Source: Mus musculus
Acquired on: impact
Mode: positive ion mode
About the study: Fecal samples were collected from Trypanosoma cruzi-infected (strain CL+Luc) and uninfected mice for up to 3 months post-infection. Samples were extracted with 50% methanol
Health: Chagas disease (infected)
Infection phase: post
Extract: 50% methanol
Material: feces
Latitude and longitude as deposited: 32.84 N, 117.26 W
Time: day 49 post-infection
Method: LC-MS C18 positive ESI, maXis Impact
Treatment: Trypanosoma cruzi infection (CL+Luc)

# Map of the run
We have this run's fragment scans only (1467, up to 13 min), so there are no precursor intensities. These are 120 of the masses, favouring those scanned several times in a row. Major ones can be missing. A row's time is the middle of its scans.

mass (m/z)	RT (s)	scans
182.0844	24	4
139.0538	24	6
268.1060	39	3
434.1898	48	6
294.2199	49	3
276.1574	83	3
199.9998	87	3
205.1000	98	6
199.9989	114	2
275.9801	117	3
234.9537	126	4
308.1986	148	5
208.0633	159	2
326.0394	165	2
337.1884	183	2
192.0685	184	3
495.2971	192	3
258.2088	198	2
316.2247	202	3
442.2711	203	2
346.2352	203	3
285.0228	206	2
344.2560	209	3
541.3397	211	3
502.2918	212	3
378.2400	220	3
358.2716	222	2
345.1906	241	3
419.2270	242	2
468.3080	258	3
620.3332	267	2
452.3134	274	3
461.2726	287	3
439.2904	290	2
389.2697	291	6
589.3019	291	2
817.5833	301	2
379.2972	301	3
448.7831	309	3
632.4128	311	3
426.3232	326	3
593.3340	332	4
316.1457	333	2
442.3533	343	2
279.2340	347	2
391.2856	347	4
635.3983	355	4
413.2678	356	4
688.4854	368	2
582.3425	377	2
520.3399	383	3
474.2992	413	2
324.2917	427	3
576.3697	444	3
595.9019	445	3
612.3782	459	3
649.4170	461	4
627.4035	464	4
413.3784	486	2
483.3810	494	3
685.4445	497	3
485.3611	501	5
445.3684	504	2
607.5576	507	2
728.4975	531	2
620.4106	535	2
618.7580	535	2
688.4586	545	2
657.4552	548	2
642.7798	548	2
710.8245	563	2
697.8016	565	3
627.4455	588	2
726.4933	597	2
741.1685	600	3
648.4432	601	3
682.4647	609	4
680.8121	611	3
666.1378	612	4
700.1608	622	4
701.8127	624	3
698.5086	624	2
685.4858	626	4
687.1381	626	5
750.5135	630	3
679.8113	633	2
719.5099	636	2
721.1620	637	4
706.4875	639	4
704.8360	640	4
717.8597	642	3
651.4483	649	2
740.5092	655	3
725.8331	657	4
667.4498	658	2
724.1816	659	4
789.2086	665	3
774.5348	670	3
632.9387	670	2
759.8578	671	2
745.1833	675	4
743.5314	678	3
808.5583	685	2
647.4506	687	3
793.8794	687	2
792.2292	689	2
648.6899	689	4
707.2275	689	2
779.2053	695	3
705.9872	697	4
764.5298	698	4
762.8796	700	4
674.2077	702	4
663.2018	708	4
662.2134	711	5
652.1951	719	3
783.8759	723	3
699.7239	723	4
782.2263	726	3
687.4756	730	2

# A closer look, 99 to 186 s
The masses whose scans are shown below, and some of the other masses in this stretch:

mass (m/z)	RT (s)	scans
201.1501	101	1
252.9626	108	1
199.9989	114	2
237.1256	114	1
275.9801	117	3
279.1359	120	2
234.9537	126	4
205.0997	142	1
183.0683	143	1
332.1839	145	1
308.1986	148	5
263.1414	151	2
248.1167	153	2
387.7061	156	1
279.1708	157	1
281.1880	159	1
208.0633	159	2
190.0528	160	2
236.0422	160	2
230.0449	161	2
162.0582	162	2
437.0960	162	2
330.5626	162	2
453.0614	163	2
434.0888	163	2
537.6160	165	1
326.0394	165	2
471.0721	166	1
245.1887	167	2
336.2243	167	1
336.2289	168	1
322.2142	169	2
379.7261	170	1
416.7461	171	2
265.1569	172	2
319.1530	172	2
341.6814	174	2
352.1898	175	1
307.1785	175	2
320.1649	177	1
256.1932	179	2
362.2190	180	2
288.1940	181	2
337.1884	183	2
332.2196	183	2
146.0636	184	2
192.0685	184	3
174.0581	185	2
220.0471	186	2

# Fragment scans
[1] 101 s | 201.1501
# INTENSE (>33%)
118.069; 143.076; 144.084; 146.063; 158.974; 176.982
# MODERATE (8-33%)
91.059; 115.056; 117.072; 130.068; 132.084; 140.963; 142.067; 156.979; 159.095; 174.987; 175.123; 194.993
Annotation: No confident formula. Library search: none.

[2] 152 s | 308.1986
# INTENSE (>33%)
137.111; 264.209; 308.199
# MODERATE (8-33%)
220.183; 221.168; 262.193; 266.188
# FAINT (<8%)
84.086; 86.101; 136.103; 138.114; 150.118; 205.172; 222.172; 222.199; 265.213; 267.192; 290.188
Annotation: Ion C16H26N3O3+, likely [M+H]+ of C16H25N3O3; structure open. This scan alone may not settle the call. Confidence 0.79.
Peak assignments: 308.199 = precursor; 266.188 = C14H24N3O2+ (loss of C2H2O); 264.209 = C15H26N3O+ (loss of CO2); 262.193 = C15H24N3O+ (loss of CH2O2); 222.199 = C13H24N3+ (loss of C3H2O3); 221.168 = C13H21N2O+ (loss of C3H5NO2); 220.183 = C13H22N3+ (loss of C3H4O3); 205.172 = C13H21N2+ (loss of C3H5NO3)

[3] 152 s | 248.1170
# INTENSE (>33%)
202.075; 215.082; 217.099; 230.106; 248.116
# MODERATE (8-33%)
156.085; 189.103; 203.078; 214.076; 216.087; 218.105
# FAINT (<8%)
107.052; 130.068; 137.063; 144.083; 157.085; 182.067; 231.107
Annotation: No confident formula. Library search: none.

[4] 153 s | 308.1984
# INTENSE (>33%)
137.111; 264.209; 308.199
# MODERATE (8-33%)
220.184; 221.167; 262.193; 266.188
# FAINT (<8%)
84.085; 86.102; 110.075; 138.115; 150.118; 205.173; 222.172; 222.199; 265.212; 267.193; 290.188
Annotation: Ion C16H26N3O3+, likely [M+H]+ of C16H25N3O3; structure open. This scan alone may not settle the call. Confidence 0.81.
Peak assignments: 308.199 = precursor; 290.188 = C16H24N3O2+ (loss of H2O); 266.188 = C14H24N3O2+ (loss of C2H2O); 264.209 = C15H26N3O+ (loss of CO2); 262.193 = C15H24N3O+ (loss of CH2O2); 222.199 = C13H24N3+ (loss of C3H2O3); 221.167 = C13H21N2O+ (loss of C3H5NO2); 205.173 = C13H21N2+ (loss of C3H5NO3)

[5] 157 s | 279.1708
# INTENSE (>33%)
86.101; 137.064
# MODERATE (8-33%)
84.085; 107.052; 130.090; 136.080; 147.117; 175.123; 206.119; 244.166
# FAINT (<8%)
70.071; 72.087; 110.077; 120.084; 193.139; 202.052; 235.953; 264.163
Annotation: Best ion formula, uncertain: C15H23N2O3+. Much of the strong signal is not assigned to this ion.

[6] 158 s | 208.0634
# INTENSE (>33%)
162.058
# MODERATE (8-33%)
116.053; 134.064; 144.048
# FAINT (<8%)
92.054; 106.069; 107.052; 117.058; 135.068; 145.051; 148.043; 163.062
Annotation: Ion C7H14NO4S+, likely [M+H]+ of C7H13NO4S; structure open.

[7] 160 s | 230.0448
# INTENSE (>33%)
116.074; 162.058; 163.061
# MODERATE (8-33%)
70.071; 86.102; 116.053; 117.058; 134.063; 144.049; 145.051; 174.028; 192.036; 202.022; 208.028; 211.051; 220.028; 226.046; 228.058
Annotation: Appears at about the same time as scan 6, and together they fit one molecule, C7H13NO4S, as [M+H]+ there and [M+Na]+ here. The ion is then C7H13NNaO4S+.

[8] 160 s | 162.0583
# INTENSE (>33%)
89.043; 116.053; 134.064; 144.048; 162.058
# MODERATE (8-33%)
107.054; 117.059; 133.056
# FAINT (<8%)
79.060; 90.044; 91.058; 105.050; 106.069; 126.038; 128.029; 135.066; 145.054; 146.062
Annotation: Best ion formula, uncertain: C6H12NO2S+. This scan alone may not settle the call. Confidence 0.90.
Peak assignments: 162.058 = precursor; 144.048 = C6H10NOS+ (loss of H2O); 134.064 = C5H12NOS+ (loss of CO); 116.053 = C5H10NS+ (loss of CH2O2); 107.054 = C4H11OS+ (loss of C2HNO); 106.069 = C4H12NS+ (loss of C2O2); 91.058 = C4H11S+ (loss of C2HNO2); 89.043 = C4H9S+ (loss of C2H3NO2)

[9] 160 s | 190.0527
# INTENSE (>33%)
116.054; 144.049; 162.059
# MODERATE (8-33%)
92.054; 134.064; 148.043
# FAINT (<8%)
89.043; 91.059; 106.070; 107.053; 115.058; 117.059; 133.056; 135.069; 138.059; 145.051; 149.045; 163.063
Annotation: Appears at about the same time as scan 6, and the two masses fit one molecule, C7H13NO4S, as [M+H]+ there and [M+H-H2O]+ here. From this scan alone: Likely metal adduct ion. Confidence 0.68.

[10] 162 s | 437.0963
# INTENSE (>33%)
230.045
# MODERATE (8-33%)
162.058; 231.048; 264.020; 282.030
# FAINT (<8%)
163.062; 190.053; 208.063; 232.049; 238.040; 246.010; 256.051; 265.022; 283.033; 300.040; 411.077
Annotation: Best ion formula, uncertain: C20H18N2NaO8+. Confidence 0.87.
Peak assignments: 230.045 = C10H9NNaO4+; 208.063 = C10H10NO4+; 190.053 = C10H8NO3+

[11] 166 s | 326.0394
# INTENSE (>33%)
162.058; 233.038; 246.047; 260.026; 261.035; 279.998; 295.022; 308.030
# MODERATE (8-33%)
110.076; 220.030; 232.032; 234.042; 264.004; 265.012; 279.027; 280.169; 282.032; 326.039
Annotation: Likely Urothion, CSc1c(C(O)CO)sc2nc3nc(N)[nH]c(=O)c3nc12 (C11H11N5O3S2, [M+H]+). Confidence 0.79.
Peak assignments: 326.039 = precursor; 308.030 = C11H10N5O2S2+ (loss of H2O); 279.998 = C9H6N5O2S2+ (loss of C2H6O); 264.004 = C9H6N5OS2+ (loss of C2H6O2); 260.026 = C10H6N5O2S+; 246.047 = C10H8N5OS+ (loss of CH4O2S); 232.032 = C9H6N5OS+ (loss of C2H6O2S); 220.030 = C8H6N5OS+ (loss of C3H6O2S)
Chance of each structure for C11H11N5O3S2 [M+H]+: Urothion, CSc1c(C(O)CO)sc2nc3nc(N)[nH]c(=O)c3nc12, p=0.79; other, p=0.21

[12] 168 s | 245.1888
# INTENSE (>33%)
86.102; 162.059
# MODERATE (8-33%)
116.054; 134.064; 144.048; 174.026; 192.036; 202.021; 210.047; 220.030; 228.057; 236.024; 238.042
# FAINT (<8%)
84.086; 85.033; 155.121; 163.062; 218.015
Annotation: Best ion formula, uncertain: C12H25N2O3+. This scan alone may not settle the call. Much of the strong signal is not assigned to this ion.

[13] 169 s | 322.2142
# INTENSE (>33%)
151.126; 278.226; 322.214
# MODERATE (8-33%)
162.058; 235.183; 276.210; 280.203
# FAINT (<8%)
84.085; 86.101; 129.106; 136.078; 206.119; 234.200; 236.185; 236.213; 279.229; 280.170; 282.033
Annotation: Neutral losses: C3H6 to 280.170, CO2 to 278.226, CH2O2 to 276.210. No confident formula. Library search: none.

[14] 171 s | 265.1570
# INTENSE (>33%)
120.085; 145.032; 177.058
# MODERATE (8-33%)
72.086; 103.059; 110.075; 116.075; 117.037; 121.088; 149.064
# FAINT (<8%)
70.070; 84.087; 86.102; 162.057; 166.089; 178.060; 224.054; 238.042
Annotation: Ion C14H21N2O3+, likely [M+H]+ of C14H20N2O3; structure open. Much of the strong signal is not assigned to this ion.

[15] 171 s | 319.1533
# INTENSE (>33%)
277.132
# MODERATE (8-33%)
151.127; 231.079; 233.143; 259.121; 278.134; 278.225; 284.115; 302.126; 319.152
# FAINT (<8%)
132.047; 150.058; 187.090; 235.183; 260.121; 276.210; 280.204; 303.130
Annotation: Best ion formula, uncertain: C14H19N6O3+. This scan alone may not settle the call. Confidence 0.75.
Peak assignments: 319.152 = precursor; 302.126 = C14H16N5O3+ (loss of NH3); 284.115 = C14H14N5O2+ (loss of H2O + NH3); 277.132 = C13H17N4O3+ (loss of CH2N2); 259.121 = C13H15N4O2+ (loss of CH4N2O); 233.143 = C12H17N4O+ (loss of C2H2N2O2); 231.079 = C12H11N2O3+ (loss of C2H8N4)

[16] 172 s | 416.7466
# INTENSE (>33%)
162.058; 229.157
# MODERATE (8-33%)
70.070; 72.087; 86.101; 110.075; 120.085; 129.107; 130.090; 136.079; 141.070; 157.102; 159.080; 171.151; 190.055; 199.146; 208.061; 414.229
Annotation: No confident formula. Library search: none.

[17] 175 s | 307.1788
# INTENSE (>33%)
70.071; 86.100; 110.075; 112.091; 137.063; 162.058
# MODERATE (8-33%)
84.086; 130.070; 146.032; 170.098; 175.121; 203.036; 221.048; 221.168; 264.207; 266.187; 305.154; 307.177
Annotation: No confident formula. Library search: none.

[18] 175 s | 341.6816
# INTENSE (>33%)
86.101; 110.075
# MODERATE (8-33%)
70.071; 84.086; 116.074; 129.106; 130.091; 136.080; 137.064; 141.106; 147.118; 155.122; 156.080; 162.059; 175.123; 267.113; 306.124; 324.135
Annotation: No confident formula. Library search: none.

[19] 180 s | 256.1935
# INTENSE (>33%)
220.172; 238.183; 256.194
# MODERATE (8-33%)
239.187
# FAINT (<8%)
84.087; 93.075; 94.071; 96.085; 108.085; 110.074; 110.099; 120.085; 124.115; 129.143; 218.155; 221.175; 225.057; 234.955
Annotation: Ion C14H26NO3+, likely [M+H]+ of C14H25NO3; structure open. This scan alone may not settle the call. Confidence 0.84.
Peak assignments: 256.194 = precursor; 238.183 = C14H24NO2+ (loss of H2O); 220.172 = C14H22NO+ (loss of 2 H2O)

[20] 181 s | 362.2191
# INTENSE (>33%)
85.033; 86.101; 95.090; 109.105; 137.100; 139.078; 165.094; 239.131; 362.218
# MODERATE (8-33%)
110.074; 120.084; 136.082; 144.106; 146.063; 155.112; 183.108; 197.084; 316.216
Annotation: Best ion formula, uncertain: C17H32NO7+. This scan alone may not settle the call. Much of the strong signal is not assigned to this ion.

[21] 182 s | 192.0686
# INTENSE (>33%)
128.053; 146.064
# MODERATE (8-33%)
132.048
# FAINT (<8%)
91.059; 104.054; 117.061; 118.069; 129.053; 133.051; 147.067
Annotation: Tentatively N-acetyl-dl-methionine, CSCCC(NC(C)=O)C(=O)O (C7H13NO3S, [M+H]+). Confidence 0.52. Class: Carboxylic acids and derivatives.
Peak assignments: 146.064 = C6H12NOS+ (loss of CH2O2); 132.048 = C5H10NOS+ (loss of C2H4O2); 128.053 = C6H10NS+ (loss of CH2O2 + H2O); 118.069 = C5H12NS+ (loss of C2H2O3)
Chance of each structure for C7H13NO3S [M+H]+: N-acetyl-dl-methionine, CSCCC(NC(C)=O)C(=O)O, p=0.52; CC(=O)CNC(CCS)C(=O)O, p=0.05; other, p=0.43

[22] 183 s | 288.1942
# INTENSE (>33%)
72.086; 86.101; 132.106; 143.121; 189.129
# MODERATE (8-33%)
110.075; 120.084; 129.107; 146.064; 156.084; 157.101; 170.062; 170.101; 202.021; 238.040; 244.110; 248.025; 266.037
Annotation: Best ion formula, uncertain: C13H26N3O4+. This scan alone may not settle the call. Much of the strong signal is not assigned to this ion.

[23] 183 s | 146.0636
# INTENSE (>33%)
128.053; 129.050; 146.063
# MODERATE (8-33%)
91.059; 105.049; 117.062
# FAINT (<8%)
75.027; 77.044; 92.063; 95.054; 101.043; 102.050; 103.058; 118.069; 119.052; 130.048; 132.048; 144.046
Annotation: Ion C6H12NOS+, likely [M+H]+ of C6H11NOS; structure open. This scan alone may not settle the call. Confidence 0.82.
Peak assignments: 146.063 = precursor; 128.053 = C6H10NS+ (loss of H2O); 118.069 = C5H12NS+ (loss of CO); 101.043 = C5H9S+ (loss of CH3NO); 91.059 = C4H11S+ (loss of C2HNO)

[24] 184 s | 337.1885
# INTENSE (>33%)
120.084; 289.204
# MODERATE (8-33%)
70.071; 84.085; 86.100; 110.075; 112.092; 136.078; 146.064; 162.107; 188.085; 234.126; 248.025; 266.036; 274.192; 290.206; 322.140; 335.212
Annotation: Reads as calcium adduct ion (CaC18H33OS+). Confidence 0.52.

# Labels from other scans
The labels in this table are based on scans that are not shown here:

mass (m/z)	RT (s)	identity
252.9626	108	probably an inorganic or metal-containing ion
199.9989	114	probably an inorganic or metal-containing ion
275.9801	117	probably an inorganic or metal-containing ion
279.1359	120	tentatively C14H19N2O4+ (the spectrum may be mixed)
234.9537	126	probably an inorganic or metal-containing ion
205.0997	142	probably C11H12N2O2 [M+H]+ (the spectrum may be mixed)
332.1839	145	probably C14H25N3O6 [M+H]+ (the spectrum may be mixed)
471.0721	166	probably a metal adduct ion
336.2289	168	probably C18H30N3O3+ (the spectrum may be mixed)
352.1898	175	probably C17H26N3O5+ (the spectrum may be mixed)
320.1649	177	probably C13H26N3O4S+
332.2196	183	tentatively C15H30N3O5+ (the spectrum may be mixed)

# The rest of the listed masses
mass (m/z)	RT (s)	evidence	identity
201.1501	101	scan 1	unknown
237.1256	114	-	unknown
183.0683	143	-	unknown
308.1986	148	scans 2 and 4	probably C16H25N3O3 [M+H]+
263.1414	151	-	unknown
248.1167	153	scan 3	unknown
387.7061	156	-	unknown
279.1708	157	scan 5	tentatively C15H23N2O3+ (the spectrum may be mixed)
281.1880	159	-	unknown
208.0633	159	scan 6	probably C7H13NO4S [M+H]+
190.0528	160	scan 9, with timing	probably [M+H-H2O]+ of the molecule that gives 208.0633 (C7H13NO4S)
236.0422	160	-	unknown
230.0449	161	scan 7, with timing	probably [M+Na]+ of the molecule that gives 208.0633 (C7H13NO4S)
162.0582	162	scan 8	tentatively C6H12NO2S+
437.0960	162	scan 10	tentatively C20H18N2NaO8+
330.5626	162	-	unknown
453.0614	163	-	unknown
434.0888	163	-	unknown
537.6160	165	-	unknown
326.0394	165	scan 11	likely Urothion, C11H11N5O3S2 [M+H]+
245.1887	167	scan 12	tentatively C12H25N2O3+ (the spectrum may be mixed)
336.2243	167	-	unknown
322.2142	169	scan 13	unknown
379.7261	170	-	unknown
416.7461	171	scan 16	unknown
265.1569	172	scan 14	probably C14H20N2O3 [M+H]+ (the spectrum may be mixed)
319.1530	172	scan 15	tentatively C14H19N6O3+
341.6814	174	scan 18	unknown
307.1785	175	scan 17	unknown
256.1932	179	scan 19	probably C14H25NO3 [M+H]+
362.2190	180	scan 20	tentatively C17H32NO7+ (the spectrum may be mixed)
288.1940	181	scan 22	tentatively C13H26N3O4+ (the spectrum may be mixed)
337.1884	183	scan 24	probably a calcium adduct ion
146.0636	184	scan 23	probably C6H11NOS [M+H]+
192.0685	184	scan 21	tentatively N-acetyl-dl-methionine, C7H13NO3S [M+H]+
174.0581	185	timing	probably [M+H-H2O]+ of the molecule that gives 192.0685 (tentatively N-acetyl-dl-methionine)
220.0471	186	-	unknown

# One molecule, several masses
- At 159 s, 3 masses probably come from one molecule, C7H13NO4S: 208.0633 [M+H]+, 230.0449 [M+Na]+ and 190.0528 [M+H-H2O]+.
- At 184 s, 2 masses probably come from one molecule, tentatively N-acetyl-dl-methionine (C7H13NO3S): 192.0685 [M+H]+ and 174.0581 [M+H-H2O]+.